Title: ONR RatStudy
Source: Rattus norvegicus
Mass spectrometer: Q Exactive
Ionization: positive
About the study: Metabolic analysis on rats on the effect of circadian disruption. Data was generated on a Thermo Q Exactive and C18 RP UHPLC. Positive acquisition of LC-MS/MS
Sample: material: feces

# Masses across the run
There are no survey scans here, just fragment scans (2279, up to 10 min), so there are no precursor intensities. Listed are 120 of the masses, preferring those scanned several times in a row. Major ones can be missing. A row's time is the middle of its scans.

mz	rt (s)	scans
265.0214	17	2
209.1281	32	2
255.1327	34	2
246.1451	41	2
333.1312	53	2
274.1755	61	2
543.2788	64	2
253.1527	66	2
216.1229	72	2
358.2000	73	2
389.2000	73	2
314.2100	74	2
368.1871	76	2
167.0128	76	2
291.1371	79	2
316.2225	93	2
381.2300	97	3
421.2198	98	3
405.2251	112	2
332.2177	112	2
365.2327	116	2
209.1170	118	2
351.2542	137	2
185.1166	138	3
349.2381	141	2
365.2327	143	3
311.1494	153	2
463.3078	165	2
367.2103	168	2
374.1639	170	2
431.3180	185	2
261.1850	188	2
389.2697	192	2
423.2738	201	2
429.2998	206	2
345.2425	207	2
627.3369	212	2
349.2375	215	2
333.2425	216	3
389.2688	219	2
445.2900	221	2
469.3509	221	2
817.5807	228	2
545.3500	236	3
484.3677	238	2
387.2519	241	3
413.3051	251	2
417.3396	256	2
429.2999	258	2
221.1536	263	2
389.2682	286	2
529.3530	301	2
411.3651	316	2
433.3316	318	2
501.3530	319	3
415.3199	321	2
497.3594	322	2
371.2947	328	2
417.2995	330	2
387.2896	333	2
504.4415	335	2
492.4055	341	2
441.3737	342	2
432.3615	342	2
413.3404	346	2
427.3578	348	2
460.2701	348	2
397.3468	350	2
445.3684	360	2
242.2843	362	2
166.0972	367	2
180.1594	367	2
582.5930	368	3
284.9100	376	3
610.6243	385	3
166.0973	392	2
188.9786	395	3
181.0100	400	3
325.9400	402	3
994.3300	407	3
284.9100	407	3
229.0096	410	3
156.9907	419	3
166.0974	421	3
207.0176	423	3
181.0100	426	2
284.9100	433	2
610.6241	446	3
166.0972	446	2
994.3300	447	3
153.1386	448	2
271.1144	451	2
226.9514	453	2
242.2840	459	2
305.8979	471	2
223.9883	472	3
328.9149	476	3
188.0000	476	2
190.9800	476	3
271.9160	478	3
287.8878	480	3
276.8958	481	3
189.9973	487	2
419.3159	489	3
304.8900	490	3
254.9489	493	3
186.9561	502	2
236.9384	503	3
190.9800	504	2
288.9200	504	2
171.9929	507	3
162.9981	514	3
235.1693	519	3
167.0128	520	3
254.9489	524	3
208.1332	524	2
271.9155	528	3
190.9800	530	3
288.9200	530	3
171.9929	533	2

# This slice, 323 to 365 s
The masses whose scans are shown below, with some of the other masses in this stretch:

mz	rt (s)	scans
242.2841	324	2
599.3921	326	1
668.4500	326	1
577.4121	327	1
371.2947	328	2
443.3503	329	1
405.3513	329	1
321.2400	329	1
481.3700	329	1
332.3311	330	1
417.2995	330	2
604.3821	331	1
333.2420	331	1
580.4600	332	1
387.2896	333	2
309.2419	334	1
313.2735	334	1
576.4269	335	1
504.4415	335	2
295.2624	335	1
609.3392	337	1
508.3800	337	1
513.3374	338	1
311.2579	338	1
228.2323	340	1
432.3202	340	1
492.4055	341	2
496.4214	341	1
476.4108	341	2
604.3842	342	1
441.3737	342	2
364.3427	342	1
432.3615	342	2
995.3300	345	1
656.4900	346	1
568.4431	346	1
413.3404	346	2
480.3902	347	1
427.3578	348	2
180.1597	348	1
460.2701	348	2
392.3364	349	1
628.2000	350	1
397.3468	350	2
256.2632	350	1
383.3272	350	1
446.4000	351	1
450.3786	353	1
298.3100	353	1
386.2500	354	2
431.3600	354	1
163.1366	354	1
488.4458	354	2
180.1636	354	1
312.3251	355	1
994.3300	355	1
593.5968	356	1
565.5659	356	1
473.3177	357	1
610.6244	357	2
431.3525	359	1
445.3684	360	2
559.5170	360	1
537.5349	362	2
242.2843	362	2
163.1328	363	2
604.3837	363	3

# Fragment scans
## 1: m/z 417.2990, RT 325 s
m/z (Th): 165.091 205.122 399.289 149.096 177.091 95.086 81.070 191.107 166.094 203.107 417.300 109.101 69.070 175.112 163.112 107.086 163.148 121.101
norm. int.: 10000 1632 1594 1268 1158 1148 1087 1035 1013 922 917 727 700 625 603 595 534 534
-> C26H41O4+; most likely C26H40O4 as [M+H]+. No structure assigned. (p = 0.86). Likely class: Prenol lipids.
Structure candidates for C26H40O4 [M+H]+, most likely first: CC(=CCCCCC(C)C(=O)O)CCCC1(C)CCc2c(C)c(O)c(C)c(C)c2O1 8%; CC(=CCCC(C)CCCC1(C)CCc2c(C)c(O)c(C)c(C)c2O1)CCC(=O)O (in silico) 5%; other 87%
Assigned peaks: 417.300 precursor; 399.289 C26H39O3+ (loss of H2O); 205.122 C13H17O2+; 203.107 C13H15O2+; 191.107 C12H15O2+; 177.091 C11H13O2+; 175.112 C12H15O+; 165.091 C10H13O2+; 163.148 C12H19+; 163.112 C11H15O+; 149.096 C10H13O+; 109.101 C8H13+; 107.086 C8H11+; 95.086 C7H11+; 81.070 C6H9+; 69.070 C5H9+

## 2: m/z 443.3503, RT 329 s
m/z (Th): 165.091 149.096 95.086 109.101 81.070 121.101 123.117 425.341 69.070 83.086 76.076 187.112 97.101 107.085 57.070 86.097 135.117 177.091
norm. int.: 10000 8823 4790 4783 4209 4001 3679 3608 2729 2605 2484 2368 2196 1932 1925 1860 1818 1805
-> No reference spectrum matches. Candidate ion formulas, none certain: C24H47N2O5+ 0.23. Neutral losses: H2O to 425.341. Low-mass fragments fit 135.117 C10H15+, 123.117 C9H15+, 109.101 C8H13+, 107.085 C8H11+, 97.101 C7H13+, 95.086 C7H11+, 86.097 C5H12N+, 83.086 C6H11+, 81.070 C6H9+, 76.076 C3H10NO+, 69.070 C5H9+, 57.070 C4H9+. Often a marker: 86.097 (leucine or isoleucine immonium); isomers are possible.

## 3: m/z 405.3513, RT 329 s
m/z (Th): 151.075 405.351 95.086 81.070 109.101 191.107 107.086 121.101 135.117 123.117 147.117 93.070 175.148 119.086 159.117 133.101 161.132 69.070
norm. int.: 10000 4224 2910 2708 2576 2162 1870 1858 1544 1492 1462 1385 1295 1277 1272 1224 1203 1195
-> Composition C30H45+; not identified further. This scan alone may not settle the call. (p = 0.93).
Assigned peaks: 405.351 precursor; 175.148 C13H19+; 161.132 C12H17+; 159.117 C12H15+; 147.117 C11H15+; 135.117 C10H15+; 133.101 C10H13+; 123.117 C9H15+; 119.086 C9H11+; 109.101 C8H13+; 107.086 C8H11+; 95.086 C7H11+; 93.070 C7H9+; 81.070 C6H9+; 69.070 C5H9+

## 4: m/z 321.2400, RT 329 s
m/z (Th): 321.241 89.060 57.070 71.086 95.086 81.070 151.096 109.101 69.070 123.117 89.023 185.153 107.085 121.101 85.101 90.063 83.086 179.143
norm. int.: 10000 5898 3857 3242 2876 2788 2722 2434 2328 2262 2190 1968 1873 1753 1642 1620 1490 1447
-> Ion formula probably C20H33O3+. (p = 0.64).
Assigned peaks: 321.241 precursor; 185.153 C11H21O2+; 179.143 C12H19O+; 123.117 C9H15+; 109.101 C8H13+; 107.085 C8H11+; 95.086 C7H11+; 89.023 C3H5O3+; 85.101 C6H13+; 83.086 C6H11+; 81.070 C6H9+; 71.086 C5H11+; 69.070 C5H9+; 57.070 C4H9+

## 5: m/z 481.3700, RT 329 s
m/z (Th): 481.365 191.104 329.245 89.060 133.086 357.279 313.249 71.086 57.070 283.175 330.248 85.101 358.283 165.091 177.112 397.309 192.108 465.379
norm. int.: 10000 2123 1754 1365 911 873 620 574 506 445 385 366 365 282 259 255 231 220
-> C30H50NaO3+; most likely C30H50O3 as [M+Na]+. No structure assigned. (p = 0.77).
Assigned peaks: 481.365 precursor; 329.245 C20H34NaO2+; 313.249 C20H34NaO+; 191.104 C10H16NaO2+; 165.091 C10H13O2+; 85.101 C6H13+; 71.086 C5H11+; 57.070 C4H9+

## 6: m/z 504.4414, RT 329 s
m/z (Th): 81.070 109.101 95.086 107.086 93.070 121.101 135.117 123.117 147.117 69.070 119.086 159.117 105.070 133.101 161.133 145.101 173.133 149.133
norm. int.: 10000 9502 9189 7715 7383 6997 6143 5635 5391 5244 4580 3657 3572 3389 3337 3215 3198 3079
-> C32H58NO3+; most likely C32H54O3 as [M+NH4]+. No structure assigned. (p = 0.80).
Assigned peaks: 173.133 C13H17+; 161.133 C12H17+; 159.117 C12H15+; 149.133 C11H17+; 147.117 C11H15+; 145.101 C11H13+; 135.117 C10H15+; 133.101 C10H13+; 123.117 C9H15+; 119.086 C9H11+; 109.101 C8H13+; 107.086 C8H11+; 105.070 C8H9+; 95.086 C7H11+; 93.070 C7H9+; 81.070 C6H9+; 69.070 C5H9+

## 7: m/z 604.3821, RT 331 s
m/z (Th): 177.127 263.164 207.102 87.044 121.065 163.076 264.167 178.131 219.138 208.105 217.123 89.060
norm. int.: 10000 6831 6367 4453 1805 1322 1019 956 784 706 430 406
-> Likely Cc1cc(CCC(=O)OCCOCCOCCOC(=O)CCc2cc(C)c(O)c(C(C)(C)C)c2)cc(C(C)(C)C)c1O (C34H50O8, [M+NH4]+). (p = 0.85). Likely class: Benzene and substituted derivatives.
Structure candidates for C34H50O8 [M+NH4]+, most likely first: Cc1cc(CCC(=O)OCCOCCOCCOC(=O)CCc2cc(C)c(O)c(C(C)(C)C)c2)cc(C(C)(C)C)c1O 85%; other 15%
Assigned peaks: 263.164 C16H23O3+ from *CCOC(=O)CCc1cc(C)c(O)c(C(C)(C)C)c1; 219.138 C14H19O2+ from *C(=O)CCc1cc(C)c(O)c(C(C)(C)C)c1; 217.123 C14H17O2+; 207.102 C12H15O3+; 177.127 C12H17O+ from *Cc1cc(C)c(O)c(C(C)(C)C)c1; 163.076 C10H11O2+; 121.065 C8H9O+; 87.044 C4H7O2+

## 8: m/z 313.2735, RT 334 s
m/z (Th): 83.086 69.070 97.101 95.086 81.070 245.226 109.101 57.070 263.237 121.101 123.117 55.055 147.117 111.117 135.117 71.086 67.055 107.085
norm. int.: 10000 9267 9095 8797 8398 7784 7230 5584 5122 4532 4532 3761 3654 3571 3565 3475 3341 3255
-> Composition C19H37O3+; not identified further. (p = 1.00). Likely class: Fatty Acyls.
Structure candidates for C19H36O3 [M+H]+, most likely first: CCCCCCCCC1OC1CCCCCCCC(=O)OC 11%; other 89%
Assigned peaks: 263.237 C18H31O+; 245.226 C18H29+; 147.117 C11H15+; 135.117 C10H15+; 123.117 C9H15+; 111.117 C8H15+; 109.101 C8H13+; 107.085 C8H11+; 97.101 C7H13+; 95.086 C7H11+; 83.086 C6H11+; 81.070 C6H9+; 71.086 C5H11+; 69.070 C5H9+; 67.055 C5H7+; 57.070 C4H9+; 55.055 C4H7+

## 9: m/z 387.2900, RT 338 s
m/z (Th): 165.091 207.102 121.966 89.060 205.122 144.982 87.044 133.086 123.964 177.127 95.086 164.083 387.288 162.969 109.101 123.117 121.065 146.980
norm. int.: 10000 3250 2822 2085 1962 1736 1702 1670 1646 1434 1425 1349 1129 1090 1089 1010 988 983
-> Composition C25H39O3+; not identified further. This scan alone may not settle the call. (p = 0.95).
Assigned peaks: 387.288 precursor; 207.102 C12H15O3+; 205.122 C13H17O2+; 177.127 C12H17O+; 165.091 C10H13O2+; 164.083 C10H12O2+•; 123.117 C9H15+; 121.065 C8H9O+; 109.101 C8H13+; 95.086 C7H11+; 87.044 C4H7O2+

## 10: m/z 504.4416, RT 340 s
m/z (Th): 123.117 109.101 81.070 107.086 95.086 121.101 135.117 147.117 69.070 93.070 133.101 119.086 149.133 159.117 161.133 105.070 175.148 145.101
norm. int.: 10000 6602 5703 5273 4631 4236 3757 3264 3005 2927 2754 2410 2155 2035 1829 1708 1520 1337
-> C32H58NO3+; most likely C32H54O3 as [M+NH4]+. No structure assigned. (p = 0.81).
Assigned peaks: 175.148 C13H19+; 161.133 C12H17+; 159.117 C12H15+; 149.133 C11H17+; 147.117 C11H15+; 145.101 C11H13+; 135.117 C10H15+; 133.101 C10H13+; 123.117 C9H15+; 119.086 C9H11+; 109.101 C8H13+; 107.086 C8H11+; 105.070 C8H9+; 95.086 C7H11+; 93.070 C7H9+; 81.070 C6H9+; 69.070 C5H9+

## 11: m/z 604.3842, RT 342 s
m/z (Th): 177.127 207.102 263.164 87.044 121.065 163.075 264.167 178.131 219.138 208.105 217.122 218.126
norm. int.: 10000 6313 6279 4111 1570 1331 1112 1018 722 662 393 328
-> Likely Cc1cc(CCC(=O)OCCOCCOCCOC(=O)CCc2cc(C)c(O)c(C(C)(C)C)c2)cc(C(C)(C)C)c1O (C34H50O8, [M+NH4]+). (p = 0.85). Likely class: Benzene and substituted derivatives.
Structure candidates for C34H50O8 [M+NH4]+, most likely first: Cc1cc(CCC(=O)OCCOCCOCCOC(=O)CCc2cc(C)c(O)c(C(C)(C)C)c2)cc(C(C)(C)C)c1O 85%; other 15%
Assigned peaks: 263.164 C16H23O3+ from *CCOC(=O)CCc1cc(C)c(O)c(C(C)(C)C)c1; 219.138 C14H19O2+ from *C(=O)CCc1cc(C)c(O)c(C(C)(C)C)c1; 207.102 C12H15O3+; 177.127 C12H17O+ from *Cc1cc(C)c(O)c(C(C)(C)C)c1; 163.075 C10H11O2+; 121.065 C8H9O+; 87.044 C4H7O2+

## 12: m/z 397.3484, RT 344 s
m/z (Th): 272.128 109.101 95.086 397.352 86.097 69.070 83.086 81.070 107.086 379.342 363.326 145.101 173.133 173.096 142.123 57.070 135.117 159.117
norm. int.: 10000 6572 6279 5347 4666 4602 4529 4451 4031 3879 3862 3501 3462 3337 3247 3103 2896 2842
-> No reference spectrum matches. No confident formula. Low-mass fragments fit 173.133 C13H17+, 159.117 C12H15+, 145.101 C11H13+, 135.117 C10H15+, 109.101 C8H13+, 107.086 C8H11+, 95.086 C7H11+, 86.097 C5H12N+, 83.086 C6H11+, 81.070 C6H9+, 69.070 C5H9+, 57.070 C4H9+. Often a marker: 86.097 (leucine or isoleucine immonium); isomers are possible.

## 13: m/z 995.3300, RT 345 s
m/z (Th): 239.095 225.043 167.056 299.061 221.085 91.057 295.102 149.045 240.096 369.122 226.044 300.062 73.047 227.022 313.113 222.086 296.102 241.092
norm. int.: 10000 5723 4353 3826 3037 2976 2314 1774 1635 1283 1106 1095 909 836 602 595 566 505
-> Likely siloxane background ion. (p = 0.95)

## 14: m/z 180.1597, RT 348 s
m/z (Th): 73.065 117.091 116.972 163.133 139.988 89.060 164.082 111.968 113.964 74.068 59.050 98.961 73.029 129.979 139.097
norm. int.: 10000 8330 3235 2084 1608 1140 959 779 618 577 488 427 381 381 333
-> Likely Diethylene glycol diethyl ether, CCOCCOCCOCC (C8H18O3, [M+NH4]+). (p = 0.71). Likely class: Organooxygen compounds.
Structure candidates for C8H18O3 [M+NH4]+, most likely first: Diethylene glycol diethyl ether, CCOCCOCCOCC 71%; other 29%
Assigned peaks: 163.133 C8H19O3+ (loss of NH3); 117.091 C6H13O2+ from *CCOCCOCC; 89.060 C4H9O2+ from *OCCOCC; 73.065 C4H9O+ from *CCOCC; 59.050 C3H7O+

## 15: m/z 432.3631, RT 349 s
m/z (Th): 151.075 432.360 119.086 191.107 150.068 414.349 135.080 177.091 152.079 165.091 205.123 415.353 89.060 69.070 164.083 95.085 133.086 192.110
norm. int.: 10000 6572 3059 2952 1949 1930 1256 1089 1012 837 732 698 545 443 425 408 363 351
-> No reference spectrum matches. No confident formula. Low-mass fragments fit 119.086 C9H11+, 89.060 C4H9O2+.

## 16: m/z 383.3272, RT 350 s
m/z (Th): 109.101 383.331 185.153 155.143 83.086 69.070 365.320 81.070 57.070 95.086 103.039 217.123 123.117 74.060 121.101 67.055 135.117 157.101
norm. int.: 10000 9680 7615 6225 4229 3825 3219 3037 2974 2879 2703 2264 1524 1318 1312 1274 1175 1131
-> Composition C27H43O+; not identified further. (p = 0.91). Likely class: Steroids and steroid derivatives. This scan alone may not settle the call.
Assigned peaks: 383.331 precursor; 365.320 C27H41+ (loss of H2O); 157.101 C12H13+; 155.143 C10H19O+; 135.117 C10H15+; 123.117 C9H15+; 109.101 C8H13+; 95.086 C7H11+; 83.086 C6H11+; 81.070 C6H9+; 69.070 C5H9+; 67.055 C5H7+; 57.070 C4H9+

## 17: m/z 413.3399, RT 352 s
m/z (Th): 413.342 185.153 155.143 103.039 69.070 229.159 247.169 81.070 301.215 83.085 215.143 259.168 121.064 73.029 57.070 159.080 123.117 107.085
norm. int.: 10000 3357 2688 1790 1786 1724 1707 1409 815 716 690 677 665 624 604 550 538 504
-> Composition C28H45O2+; not identified further. This scan alone may not settle the call. (p = 0.97).
Assigned peaks: 413.342 precursor; 301.215 C20H29O2+; 259.168 C17H23O2+; 247.169 C16H23O2+; 229.159 C16H21O+; 215.143 C15H19O+; 185.153 C11H21O2+; 159.080 C11H11O+; 155.143 C10H19O+; 123.117 C9H15+; 121.064 C8H9O+; 107.085 C8H11+; 83.085 C6H11+; 81.070 C6H9+; 73.029 C3H5O2+; 69.070 C5H9+; 57.070 C4H9+

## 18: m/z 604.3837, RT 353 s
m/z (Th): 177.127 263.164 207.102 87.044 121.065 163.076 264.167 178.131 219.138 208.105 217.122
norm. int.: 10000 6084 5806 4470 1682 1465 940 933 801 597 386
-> Likely Cc1cc(CCC(=O)OCCOCCOCCOC(=O)CCc2cc(C)c(O)c(C(C)(C)C)c2)cc(C(C)(C)C)c1O (C34H50O8, [M+NH4]+). (p = 0.85). Likely class: Benzene and substituted derivatives.
Structure candidates for C34H50O8 [M+NH4]+, most likely first: Cc1cc(CCC(=O)OCCOCCOCCOC(=O)CCc2cc(C)c(O)c(C(C)(C)C)c2)cc(C(C)(C)C)c1O 85%; other 15%
Assigned peaks: 263.164 C16H23O3+ from *CCOC(=O)CCc1cc(C)c(O)c(C(C)(C)C)c1; 219.138 C14H19O2+ from *C(=O)CCc1cc(C)c(O)c(C(C)(C)C)c1; 207.102 C12H15O3+; 177.127 C12H17O+ from *Cc1cc(C)c(O)c(C(C)(C)C)c1; 163.076 C10H11O2+; 121.065 C8H9O+; 87.044 C4H7O2+

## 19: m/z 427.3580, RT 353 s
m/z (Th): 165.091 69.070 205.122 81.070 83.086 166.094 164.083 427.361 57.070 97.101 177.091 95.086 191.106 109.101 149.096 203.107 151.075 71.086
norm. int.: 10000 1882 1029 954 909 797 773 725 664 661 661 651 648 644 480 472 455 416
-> C29H47O2+; most likely C29H46O2 as [M+H]+. No structure assigned. (p = 0.84). Likely class: Prenol lipids.
Structure candidates for C29H46O2 [M+H]+, most likely first: CC(C)=CCCC(C)=CCCC(C)CCCC1(C)CCc2c(C)c(O)c(C)c(C)c2O1 49%; other 51%
Assigned peaks: 427.361 precursor; 205.122 C13H17O2+; 203.107 C13H15O2+; 191.106 C12H15O2+; 177.091 C11H13O2+; 165.091 C10H13O2+; 151.075 C9H11O2+; 149.096 C10H13O+; 109.101 C8H13+; 97.101 C7H13+; 95.086 C7H11+; 83.086 C6H11+; 81.070 C6H9+; 71.086 C5H11+; 69.070 C5H9+; 57.070 C4H9+

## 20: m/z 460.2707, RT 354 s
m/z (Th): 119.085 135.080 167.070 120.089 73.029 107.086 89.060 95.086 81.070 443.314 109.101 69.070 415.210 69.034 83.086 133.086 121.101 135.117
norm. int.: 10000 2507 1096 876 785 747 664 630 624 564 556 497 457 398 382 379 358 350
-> Ion formula probably C27H34N5O2+. This scan alone may not settle the call. (p = 0.77).
Assigned peaks: 415.210 C25H27N4O2+ (loss of C2H7N); 167.070 C7H9N3O2+•; 135.080 C9H11O+; 119.085 C9H11+; 109.101 C8H13+; 107.086 C8H11+; 95.086 C7H11+; 81.070 C6H9+; 73.029 C3H5O2+; 69.070 C5H9+

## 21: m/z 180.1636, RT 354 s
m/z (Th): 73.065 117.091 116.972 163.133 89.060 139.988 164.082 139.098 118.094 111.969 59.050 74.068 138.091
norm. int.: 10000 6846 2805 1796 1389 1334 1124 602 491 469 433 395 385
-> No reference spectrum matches. No confident formula.

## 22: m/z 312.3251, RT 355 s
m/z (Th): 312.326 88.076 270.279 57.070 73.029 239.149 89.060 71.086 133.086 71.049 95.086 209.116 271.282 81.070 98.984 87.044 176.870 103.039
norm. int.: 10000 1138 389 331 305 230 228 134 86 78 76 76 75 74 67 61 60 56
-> C20H42NO+; most likely C20H41NO as [M+H]+. No structure assigned. (p = 0.93).
Structure candidates for C20H41NO [M+H]+, most likely first: N-hexadecylbutanamide, CCCCCCCCCCCCCCCCNC(=O)CCC 35%; N-hexadecyl-2-methylpropanamide, CCCCCCCCCCCCCCCCNC(=O)C(C)C 4%; other 61%
Assigned peaks: 312.326 precursor; 270.279 C17H36NO+ (loss of C3H6); 95.086 C7H11+; 88.076 C4H10NO+; 81.070 C6H9+; 71.086 C5H11+; 71.049 C4H7O+; 57.070 C4H9+

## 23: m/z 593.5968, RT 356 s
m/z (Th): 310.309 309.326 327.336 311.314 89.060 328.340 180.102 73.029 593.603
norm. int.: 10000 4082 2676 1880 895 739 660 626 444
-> Likely CCCCCCCCCCCCCCCCCC(=O)NCCNC(=O)CCCCCCCCCCCCCCCCC or a close isomer (C38H76N2O2, [M+H]+). (p = 0.74). Likely class: Fatty Acyls.
Assigned peaks: 593.603 precursor; 327.336 C20H43N2O+; 310.309 C20H40NO+; 309.326 C20H41N2+; 73.029 C3H5O2+

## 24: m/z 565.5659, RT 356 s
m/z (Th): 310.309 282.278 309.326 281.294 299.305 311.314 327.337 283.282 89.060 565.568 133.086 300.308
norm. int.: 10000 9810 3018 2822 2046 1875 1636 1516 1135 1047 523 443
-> Likely N-[2-(hexadecanoylamino)ethyl]octadecanamide, CCCCCCCCCCCCCCCCCC(=O)NCCNC(=O)CCCCCCCCCCCCCCC or a close isomer (C36H72N2O2, [M+H]+). (p = 0.73). Likely class: Fatty Acyls.
Assigned peaks: 565.568 precursor; 327.337 C20H43N2O+; 310.309 C20H40NO+; 309.326 C20H41N2+; 299.305 C18H39N2O+; 282.278 C18H36NO+; 281.294 C18H37N2+

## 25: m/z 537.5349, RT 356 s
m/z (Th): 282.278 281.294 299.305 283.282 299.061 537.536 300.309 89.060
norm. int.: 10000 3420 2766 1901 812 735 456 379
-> [M+H]+ of C34H68N2O2; a weak lead is N-[2-(hexadecanoylamino)ethyl]hexadecanamide, CCCCCCCCCCCCCCCC(=O)NCCNC(=O)CCCCCCCCCCCCCCC or something close to it. (p = 0.67). Likely class: Fatty Acyls.
Assigned peaks: 537.536 precursor; 299.305 C18H39N2O+; 282.278 C18H36NO+; 281.294 C18H37N2+

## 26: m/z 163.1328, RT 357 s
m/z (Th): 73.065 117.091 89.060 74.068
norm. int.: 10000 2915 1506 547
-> Likely Diethylene glycol diethyl ether, CCOCCOCCOCC (C8H18O3, [M+H]+). (p = 0.80). Likely class: Organooxygen compounds.
Structure candidates for C8H18O3 [M+H]+, most likely first: Diethylene glycol diethyl ether, CCOCCOCCOCC 80%; other 20%
Assigned peaks: 117.091 C6H13O2+ (loss of C2H6O); 89.060 C4H9O2+ from *OCCOCC; 73.065 C4H9O+ from *CCOCC

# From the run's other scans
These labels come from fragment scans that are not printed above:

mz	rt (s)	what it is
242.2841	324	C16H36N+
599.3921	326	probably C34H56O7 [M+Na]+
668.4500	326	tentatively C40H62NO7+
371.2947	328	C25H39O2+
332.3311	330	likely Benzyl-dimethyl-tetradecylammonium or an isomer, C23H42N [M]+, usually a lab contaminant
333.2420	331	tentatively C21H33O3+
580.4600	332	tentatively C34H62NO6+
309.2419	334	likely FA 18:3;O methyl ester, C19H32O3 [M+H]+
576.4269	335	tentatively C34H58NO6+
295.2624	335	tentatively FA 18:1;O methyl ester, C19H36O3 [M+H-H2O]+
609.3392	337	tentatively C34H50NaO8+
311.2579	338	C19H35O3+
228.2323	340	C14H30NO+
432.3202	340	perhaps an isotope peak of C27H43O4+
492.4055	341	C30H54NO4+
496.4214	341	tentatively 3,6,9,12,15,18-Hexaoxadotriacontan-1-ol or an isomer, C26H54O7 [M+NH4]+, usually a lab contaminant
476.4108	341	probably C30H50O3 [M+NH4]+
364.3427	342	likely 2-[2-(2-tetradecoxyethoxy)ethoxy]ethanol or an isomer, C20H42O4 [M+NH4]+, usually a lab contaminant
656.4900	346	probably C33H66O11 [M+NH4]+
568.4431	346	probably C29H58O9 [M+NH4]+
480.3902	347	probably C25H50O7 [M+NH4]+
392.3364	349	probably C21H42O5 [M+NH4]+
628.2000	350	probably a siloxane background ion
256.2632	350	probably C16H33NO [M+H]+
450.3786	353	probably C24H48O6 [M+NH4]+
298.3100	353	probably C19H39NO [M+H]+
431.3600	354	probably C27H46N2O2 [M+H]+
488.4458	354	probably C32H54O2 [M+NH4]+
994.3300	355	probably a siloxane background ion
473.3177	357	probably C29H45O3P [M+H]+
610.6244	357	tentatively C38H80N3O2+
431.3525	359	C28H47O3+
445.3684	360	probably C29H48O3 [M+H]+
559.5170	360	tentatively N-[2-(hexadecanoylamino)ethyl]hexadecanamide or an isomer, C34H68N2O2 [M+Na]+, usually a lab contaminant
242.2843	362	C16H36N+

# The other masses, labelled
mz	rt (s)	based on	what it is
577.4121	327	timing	probably [M+H]+ of the molecule that gives 599.3921 (C34H56O7)
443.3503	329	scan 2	not assigned
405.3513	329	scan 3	probably C30H45+
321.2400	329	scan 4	tentatively C20H33O3+
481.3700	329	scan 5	probably C30H50O3 [M+Na]+
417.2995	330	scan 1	probably C26H40O4 [M+H]+
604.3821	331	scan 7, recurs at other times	likely Cc1cc(CCC(=O)OCCOCCOCCOC(=O)CCc2cc(C)c(O)c(C(C)(C)C)c2)cc(C(C)(C)C)c1O, C34H50O8 [M+NH4]+, usually a lab contaminant (perhaps background, or a peak's tail)
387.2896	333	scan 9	probably C25H39O3+
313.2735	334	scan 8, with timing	probably [M+H]+ of the molecule that gives 295.2624 (tentatively FA 18:1;O methyl ester)
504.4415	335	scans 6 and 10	probably C32H54O3 [M+NH4]+
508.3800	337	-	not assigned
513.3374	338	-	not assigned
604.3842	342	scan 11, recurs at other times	likely Cc1cc(CCC(=O)OCCOCCOCCOC(=O)CCc2cc(C)c(O)c(C(C)(C)C)c2)cc(C(C)(C)C)c1O, C34H50O8 [M+NH4]+, usually a lab contaminant (perhaps background, or a peak's tail)
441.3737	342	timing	probably [M+H-H2O]+ of the molecule that gives 476.4108 (C30H50O3)
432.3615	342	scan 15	not assigned
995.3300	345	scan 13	probably a siloxane background ion
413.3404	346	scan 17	probably C28H45O2+
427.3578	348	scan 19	probably C29H46O2 [M+H]+
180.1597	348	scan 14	likely Diethylene glycol diethyl ether, C8H18O3 [M+NH4]+, usually a lab contaminant
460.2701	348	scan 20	tentatively C27H34N5O2+
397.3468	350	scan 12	not assigned
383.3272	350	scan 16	probably C27H43O+
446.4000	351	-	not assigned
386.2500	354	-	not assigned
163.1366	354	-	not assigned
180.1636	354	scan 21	not assigned
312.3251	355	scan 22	probably C20H41NO [M+H]+
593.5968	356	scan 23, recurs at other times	likely CCCCCCCCCCCCCCCCCC(=O)NCCNC(=O)CCCCCCCCCCCCCCCCC or an isomer, C38H76N2O2 [M+H]+, usually a lab contaminant (perhaps background, or a peak's tail)
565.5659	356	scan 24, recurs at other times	likely N-[2-(hexadecanoylamino)ethyl]octadecanamide or an isomer, C36H72N2O2 [M+H]+, usually a lab contaminant (perhaps background, or a peak's tail)
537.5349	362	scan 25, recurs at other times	tentatively N-[2-(hexadecanoylamino)ethyl]hexadecanamide or an isomer, C34H68N2O2 [M+H]+, usually a lab contaminant (perhaps background, or a peak's tail)
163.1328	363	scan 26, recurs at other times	likely Diethylene glycol diethyl ether, C8H18O3 [M+H]+, usually a lab contaminant (perhaps background, or a peak's tail)
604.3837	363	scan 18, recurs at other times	likely Cc1cc(CCC(=O)OCCOCCOCCOC(=O)CCc2cc(C)c(O)c(C(C)(C)C)c2)cc(C(C)(C)C)c1O, C34H50O8 [M+NH4]+, usually a lab contaminant (perhaps background, or a peak's tail)

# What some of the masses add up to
- At 326 s, 2 masses probably come from one molecule, C34H56O7: 599.3921 [M+Na]+ and 577.4121 [M+H]+.
- At 335 s, 2 masses probably come from one molecule, tentatively FA 18:1;O methyl ester (C19H36O3): 295.2624 [M+H-H2O]+ and 313.2735 [M+H]+.
- At 341 s, 2 masses probably come from one molecule, C30H50O3: 476.4108 [M+NH4]+ and 441.3737 [M+H-H2O]+.